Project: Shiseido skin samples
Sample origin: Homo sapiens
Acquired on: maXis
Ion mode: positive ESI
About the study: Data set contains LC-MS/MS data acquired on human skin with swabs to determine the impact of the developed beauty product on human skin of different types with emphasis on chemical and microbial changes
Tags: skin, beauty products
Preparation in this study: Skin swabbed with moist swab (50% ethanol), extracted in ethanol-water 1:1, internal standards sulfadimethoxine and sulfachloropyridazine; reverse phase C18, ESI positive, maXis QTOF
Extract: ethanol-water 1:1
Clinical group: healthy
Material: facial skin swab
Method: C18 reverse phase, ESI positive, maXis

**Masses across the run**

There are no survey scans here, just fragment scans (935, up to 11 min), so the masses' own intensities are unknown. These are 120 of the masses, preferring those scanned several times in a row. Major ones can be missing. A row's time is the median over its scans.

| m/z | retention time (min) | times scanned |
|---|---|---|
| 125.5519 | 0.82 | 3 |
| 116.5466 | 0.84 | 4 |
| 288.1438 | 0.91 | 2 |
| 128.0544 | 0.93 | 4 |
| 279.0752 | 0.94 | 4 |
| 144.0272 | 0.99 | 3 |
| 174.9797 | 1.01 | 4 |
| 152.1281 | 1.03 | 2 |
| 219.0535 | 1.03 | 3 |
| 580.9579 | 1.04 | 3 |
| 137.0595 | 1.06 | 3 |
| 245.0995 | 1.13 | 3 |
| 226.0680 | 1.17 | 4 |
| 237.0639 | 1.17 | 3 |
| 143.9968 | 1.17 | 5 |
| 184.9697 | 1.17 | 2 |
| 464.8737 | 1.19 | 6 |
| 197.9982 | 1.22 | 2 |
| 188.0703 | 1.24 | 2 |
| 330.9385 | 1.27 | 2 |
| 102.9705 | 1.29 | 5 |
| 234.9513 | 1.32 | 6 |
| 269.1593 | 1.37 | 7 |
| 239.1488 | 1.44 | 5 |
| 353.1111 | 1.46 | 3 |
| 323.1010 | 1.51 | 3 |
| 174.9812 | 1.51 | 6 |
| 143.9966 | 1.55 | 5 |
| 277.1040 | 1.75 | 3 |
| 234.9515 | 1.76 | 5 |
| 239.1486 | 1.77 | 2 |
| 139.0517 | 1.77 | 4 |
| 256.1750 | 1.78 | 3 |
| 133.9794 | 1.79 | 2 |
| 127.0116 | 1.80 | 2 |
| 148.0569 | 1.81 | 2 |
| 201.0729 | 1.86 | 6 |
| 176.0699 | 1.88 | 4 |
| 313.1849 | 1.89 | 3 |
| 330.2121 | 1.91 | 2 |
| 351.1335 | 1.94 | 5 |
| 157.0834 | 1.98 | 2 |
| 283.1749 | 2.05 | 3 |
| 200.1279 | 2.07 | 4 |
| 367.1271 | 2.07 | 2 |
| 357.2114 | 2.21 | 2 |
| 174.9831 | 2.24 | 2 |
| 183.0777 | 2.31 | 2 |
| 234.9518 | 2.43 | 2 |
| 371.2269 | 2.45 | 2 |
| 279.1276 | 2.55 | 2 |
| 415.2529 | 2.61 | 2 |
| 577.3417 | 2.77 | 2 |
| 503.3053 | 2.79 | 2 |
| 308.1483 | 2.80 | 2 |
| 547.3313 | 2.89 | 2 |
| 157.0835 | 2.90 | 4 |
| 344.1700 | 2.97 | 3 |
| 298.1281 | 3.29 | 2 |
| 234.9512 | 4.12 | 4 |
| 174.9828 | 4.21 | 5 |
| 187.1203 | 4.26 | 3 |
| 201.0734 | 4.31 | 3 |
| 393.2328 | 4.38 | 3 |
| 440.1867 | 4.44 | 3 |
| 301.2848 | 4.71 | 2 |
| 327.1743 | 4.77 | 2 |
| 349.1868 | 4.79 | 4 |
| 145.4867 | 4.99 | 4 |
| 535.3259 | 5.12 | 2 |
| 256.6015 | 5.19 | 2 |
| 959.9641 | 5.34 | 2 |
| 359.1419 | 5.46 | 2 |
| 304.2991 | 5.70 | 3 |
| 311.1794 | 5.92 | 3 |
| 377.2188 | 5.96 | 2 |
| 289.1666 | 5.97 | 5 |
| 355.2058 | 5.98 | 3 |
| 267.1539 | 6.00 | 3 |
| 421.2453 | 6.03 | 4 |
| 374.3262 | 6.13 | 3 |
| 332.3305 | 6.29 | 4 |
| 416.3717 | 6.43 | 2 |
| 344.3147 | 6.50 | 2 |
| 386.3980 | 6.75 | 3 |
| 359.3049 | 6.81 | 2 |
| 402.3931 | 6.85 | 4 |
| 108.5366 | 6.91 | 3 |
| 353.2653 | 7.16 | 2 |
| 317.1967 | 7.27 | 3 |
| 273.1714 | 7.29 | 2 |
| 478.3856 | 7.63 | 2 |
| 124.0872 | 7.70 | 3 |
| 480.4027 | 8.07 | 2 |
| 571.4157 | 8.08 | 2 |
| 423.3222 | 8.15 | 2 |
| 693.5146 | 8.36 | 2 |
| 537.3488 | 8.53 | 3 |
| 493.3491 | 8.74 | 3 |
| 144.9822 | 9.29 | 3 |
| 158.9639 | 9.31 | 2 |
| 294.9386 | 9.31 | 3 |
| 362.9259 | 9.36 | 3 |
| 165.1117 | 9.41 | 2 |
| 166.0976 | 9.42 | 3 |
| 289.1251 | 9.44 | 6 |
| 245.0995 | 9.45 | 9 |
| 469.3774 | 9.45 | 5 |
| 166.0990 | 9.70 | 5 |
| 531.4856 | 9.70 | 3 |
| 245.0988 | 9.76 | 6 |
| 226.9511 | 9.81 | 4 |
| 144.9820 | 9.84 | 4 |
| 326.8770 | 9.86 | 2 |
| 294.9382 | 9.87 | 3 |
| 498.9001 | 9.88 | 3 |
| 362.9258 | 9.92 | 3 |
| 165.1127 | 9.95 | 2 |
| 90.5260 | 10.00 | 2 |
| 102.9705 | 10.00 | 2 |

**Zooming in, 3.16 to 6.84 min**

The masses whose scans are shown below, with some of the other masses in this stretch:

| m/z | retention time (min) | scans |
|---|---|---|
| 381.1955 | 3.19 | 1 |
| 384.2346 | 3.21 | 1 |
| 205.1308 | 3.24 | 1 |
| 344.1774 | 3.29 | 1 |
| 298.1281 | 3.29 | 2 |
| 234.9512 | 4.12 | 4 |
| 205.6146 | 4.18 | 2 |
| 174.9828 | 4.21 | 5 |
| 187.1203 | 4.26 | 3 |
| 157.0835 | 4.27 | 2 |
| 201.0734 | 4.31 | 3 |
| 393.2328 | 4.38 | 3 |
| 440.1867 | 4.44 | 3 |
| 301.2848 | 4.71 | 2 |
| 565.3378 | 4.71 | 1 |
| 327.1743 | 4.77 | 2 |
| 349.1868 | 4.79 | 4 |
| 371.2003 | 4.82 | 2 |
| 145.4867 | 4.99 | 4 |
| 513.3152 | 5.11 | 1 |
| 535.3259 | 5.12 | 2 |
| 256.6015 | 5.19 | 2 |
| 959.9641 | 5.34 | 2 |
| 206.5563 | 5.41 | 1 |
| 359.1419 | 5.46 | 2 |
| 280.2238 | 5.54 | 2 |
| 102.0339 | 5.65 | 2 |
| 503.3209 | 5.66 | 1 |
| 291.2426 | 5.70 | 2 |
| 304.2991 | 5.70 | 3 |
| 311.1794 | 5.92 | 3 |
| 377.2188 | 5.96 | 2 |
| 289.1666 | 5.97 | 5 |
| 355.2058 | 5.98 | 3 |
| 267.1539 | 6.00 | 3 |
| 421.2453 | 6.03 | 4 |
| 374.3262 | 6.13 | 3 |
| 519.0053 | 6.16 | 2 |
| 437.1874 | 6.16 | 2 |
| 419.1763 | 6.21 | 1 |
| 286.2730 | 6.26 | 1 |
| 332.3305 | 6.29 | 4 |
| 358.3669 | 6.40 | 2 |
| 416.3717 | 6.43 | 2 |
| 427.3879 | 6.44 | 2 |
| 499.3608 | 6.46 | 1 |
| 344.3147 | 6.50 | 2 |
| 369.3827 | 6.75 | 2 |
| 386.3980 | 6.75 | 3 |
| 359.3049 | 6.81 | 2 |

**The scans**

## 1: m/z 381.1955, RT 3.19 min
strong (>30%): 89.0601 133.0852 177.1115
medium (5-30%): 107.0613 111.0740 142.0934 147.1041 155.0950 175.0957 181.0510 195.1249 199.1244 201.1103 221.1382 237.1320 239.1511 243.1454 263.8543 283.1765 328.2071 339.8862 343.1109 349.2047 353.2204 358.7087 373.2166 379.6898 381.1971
Ion formula probably C20H29O7+. This spectrum alone may not be enough to confirm it. (p = 0.54).
Fragment ions:
- 239.1511 C10H23O6+
- 237.1320 C10H21O6+
- 221.1382 C10H21O5+
- 201.1103 C10H17O4+
- 195.1249 C8H19O5+
- 181.0510 C9H9O4+
- 177.1115 C8H17O4+
- 175.0957 C8H15O4+
- 133.0852 C6H13O3+
- 89.0601 C4H9O2+

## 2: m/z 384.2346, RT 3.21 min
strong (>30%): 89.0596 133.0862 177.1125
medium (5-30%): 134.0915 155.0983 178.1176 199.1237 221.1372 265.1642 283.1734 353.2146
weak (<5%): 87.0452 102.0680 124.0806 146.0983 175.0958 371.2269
Likely formula C18H35NO6 ([M+Na]+, ion C18H35NNaO6+). This ion alone may not settle the call. (p = 0.72).
Fragment ions:
- 265.1642 C12H25O6+
- 221.1372 C10H21O5+
- 177.1125 C8H17O4+
- 175.0958 C8H15O4+
- 146.0983 C10H12N+
- 133.0862 C6H13O3+
- 89.0596 C4H9O2+
- 87.0452 C4H7O2+

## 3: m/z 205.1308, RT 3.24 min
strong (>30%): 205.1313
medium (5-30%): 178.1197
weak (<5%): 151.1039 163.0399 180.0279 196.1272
Ion formula C10H18N2NaO+; adduct and structure open. A better scan would help confirm this. (p = 0.92).
Fragment ions:
- 205.1313 C10H18N2NaO+ (precursor)
- 178.1197 C9H17NNaO+ (HCN lost)

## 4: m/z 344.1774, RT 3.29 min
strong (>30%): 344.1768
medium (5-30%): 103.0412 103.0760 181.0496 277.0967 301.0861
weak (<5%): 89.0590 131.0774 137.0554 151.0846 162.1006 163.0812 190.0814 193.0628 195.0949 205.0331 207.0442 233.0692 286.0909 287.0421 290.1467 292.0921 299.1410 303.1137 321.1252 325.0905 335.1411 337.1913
Neutral losses: 3 H2O to 290.1467. Low-mass fragments fit 89.0590 C4H9O2+. Often a marker: 89.0590 (polyethylene glycol unit); isomers are possible. No confident formula. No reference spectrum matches.

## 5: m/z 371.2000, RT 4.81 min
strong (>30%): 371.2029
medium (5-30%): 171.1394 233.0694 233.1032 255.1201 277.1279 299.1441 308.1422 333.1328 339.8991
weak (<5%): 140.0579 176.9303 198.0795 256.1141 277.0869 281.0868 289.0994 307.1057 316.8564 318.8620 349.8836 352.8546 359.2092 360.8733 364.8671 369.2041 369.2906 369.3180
No confident formula. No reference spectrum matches.

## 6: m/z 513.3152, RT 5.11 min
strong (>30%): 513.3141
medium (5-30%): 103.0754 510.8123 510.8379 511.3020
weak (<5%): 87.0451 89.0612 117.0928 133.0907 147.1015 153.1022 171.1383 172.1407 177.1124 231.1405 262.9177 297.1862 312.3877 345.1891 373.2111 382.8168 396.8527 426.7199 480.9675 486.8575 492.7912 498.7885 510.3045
Low-mass fragments fit 117.0928 C6H13O2+, 89.0612 C4H9O2+, 87.0451 C4H7O2+. Often a marker: 89.0612 (polyethylene glycol unit); isomers are possible. No confident formula. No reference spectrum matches.

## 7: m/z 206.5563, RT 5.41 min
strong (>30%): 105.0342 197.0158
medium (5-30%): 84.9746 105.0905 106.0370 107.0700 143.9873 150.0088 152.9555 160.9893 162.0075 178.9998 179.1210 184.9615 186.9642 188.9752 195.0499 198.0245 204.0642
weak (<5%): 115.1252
No confident formula. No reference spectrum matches.

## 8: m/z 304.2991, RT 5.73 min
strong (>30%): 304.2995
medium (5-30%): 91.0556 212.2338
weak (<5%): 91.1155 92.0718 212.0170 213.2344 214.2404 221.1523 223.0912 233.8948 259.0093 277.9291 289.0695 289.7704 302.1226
Ion formula C21H38N+; adduct and structure open.

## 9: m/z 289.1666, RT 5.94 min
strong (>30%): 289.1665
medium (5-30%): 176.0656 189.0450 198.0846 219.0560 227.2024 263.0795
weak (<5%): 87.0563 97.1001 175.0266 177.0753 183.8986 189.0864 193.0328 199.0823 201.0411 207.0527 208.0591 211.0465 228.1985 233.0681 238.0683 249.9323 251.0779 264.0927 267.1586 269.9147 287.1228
Low-mass fragments fit 97.1001 C7H13+, 87.0563 C3H7N2O+. No confident formula. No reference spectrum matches.

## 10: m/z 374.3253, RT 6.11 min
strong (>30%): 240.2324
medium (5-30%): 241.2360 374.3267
Ranked ion formulas (unconfirmed): C21H44NO4+, score 0.09. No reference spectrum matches.

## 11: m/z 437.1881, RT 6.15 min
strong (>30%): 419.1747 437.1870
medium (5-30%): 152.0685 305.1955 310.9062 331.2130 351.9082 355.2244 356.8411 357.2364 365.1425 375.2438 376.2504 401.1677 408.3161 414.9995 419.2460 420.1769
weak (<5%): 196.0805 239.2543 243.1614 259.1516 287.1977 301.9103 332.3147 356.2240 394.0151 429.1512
Neutral losses: H2O to 419.1747, 2 H2O to 401.1677. Ranked ion formulas (unconfirmed): C16H29N4O10+, score 0.14. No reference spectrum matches.

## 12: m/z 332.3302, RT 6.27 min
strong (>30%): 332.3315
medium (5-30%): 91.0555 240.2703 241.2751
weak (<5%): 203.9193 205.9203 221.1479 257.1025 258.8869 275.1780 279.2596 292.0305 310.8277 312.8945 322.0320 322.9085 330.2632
[M]+ of C23H42N: Benzyl-dimethyl-tetradecylammonium, CCCCCCCCCCCCCC[N+](C)(C)Cc1ccccc1, or an isomer much like it.

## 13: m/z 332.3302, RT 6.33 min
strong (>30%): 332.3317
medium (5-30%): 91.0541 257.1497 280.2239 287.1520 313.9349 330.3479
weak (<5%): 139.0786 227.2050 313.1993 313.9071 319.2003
Ion formula C23H42N+; adduct and structure open. A better scan would help confirm this.

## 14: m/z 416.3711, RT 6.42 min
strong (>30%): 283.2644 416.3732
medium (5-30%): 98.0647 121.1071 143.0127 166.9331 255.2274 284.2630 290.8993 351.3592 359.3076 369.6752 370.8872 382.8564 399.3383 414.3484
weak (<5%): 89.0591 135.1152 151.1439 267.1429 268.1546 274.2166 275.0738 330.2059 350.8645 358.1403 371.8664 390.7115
Low-mass fragments fit 89.0591 C4H9O2+. Ranked ion formulas (unconfirmed): C24H50NO4+, score 0.24. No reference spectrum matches.

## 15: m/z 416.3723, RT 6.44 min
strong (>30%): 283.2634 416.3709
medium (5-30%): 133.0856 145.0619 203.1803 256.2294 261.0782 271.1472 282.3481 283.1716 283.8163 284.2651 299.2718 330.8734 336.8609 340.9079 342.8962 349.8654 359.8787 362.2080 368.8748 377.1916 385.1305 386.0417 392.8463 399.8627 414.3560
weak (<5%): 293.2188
Ranked ion formulas (unconfirmed): C24H50NO4+, score 0.17. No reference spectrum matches.

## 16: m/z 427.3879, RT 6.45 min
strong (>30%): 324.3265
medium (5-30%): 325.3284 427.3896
Tentatively carboxymethyl-dimethyl-[3-(octadecanoylamino)propyl]azanium, CCCCCCCCCCCCCCCCCC(=O)NCCC[N+](C)(C)CC(=O)[O-] or a related isomer (C25H50N2O3, [M+H]+). A better scan would help confirm this. (p = 0.55).
Fragment ions:
- 427.3896 C25H51N2O3+ (precursor)
- 324.3265 C21H42NO+

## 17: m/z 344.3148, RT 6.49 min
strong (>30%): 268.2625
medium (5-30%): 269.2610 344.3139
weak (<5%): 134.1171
Ion formula probably C20H42NO3+. A better scan would help confirm this. (p = 0.72).
Fragment ions:
- 344.3139 C20H42NO3+ (precursor)
- 268.2625 C17H34NO+ (C3H8O2 lost)
- 134.1171 C6H16NO2+

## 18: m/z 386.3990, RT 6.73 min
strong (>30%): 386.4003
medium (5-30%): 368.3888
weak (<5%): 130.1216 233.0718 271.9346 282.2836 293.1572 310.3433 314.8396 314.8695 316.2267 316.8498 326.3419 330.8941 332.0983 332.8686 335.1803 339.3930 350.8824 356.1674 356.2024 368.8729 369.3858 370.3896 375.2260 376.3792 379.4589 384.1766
Ion formula probably C24H52NO2+.

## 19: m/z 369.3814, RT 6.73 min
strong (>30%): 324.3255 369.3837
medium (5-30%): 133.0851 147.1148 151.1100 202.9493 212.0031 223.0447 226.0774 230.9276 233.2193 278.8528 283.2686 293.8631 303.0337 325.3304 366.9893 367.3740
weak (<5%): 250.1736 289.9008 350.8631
Ion formula C23H49N2O+; adduct and structure open. A better scan would help confirm this.

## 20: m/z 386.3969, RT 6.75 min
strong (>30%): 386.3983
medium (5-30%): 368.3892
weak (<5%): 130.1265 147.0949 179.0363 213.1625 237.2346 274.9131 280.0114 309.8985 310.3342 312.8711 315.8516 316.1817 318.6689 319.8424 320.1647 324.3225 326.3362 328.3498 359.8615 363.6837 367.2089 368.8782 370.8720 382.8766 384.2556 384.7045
Ion formula probably C24H52NO2+. A better scan would help confirm this.

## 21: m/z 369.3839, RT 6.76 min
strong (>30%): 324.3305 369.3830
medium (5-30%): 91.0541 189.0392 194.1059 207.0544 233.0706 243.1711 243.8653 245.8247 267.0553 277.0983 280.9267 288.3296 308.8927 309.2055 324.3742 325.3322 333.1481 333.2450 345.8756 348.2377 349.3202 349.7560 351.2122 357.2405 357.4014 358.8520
Ion formula C23H49N2O+; adduct and structure open. A better scan would help confirm this.

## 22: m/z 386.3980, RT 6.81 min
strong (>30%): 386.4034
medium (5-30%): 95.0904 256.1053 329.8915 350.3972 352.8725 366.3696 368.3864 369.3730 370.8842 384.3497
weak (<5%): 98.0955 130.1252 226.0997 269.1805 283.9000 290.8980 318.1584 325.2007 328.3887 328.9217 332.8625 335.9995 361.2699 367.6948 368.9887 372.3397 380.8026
Ion formula probably C24H52NO2+. A better scan would help confirm this.

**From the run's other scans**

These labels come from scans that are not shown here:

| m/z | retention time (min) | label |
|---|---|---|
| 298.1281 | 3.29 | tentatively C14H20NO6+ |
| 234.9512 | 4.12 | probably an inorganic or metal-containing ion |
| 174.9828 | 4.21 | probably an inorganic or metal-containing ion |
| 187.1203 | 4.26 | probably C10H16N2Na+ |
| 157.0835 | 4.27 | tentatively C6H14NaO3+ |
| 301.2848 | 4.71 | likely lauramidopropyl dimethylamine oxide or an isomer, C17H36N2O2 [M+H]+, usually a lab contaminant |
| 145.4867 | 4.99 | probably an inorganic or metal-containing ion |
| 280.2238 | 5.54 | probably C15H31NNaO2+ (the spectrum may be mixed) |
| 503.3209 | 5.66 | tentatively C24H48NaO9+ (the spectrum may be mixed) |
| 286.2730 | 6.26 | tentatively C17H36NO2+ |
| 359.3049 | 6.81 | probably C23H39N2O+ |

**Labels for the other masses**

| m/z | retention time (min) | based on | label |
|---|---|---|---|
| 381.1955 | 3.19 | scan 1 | tentatively C20H29O7+, in a PEG-type series, so probably a contaminant |
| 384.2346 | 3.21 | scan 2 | probably C18H35NO6 [M+Na]+ |
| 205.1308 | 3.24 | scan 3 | probably C10H18N2NaO+ |
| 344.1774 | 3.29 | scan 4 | unknown |
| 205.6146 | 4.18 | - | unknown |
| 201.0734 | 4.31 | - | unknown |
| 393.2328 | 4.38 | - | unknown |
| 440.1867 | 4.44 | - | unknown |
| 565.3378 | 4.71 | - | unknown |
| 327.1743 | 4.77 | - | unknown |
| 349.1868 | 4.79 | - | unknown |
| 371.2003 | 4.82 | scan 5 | unknown |
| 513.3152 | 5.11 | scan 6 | unknown |
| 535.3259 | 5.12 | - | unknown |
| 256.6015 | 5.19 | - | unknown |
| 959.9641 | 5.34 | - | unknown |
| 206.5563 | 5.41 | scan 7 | unknown |
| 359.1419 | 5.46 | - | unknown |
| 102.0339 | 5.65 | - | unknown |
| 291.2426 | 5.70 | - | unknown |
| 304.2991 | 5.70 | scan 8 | probably C21H38N+ |
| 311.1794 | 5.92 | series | likely an ethoxylated polymer, in a series 44.026 Da apart in neutral mass |
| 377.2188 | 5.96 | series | likely an ethoxylated polymer, in a series 44.026 Da apart in neutral mass |
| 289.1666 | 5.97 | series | likely an ethoxylated polymer, in a series 44.026 Da apart in neutral mass |
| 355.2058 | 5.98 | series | likely an ethoxylated polymer, in a series 44.026 Da apart in neutral mass |
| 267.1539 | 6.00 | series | likely an ethoxylated polymer, in a series 44.026 Da apart in neutral mass |
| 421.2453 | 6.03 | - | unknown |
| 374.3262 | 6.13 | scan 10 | unknown |
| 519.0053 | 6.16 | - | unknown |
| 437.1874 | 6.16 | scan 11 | unknown |
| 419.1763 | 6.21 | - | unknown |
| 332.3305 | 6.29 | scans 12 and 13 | likely Benzyl-dimethyl-tetradecylammonium or an isomer, C23H42N [M]+, usually a lab contaminant |
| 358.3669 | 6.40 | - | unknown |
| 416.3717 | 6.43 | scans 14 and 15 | unknown |
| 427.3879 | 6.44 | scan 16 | tentatively carboxymethyl-dimethyl-[3-(octadecanoylamino)propyl]azanium or an isomer, C25H50N2O3 [M+H]+, usually a lab contaminant |
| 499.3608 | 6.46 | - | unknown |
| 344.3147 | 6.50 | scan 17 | tentatively C20H42NO3+ |
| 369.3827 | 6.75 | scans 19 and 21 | probably C23H49N2O+ |
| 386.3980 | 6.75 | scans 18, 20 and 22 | tentatively C24H52NO2+ |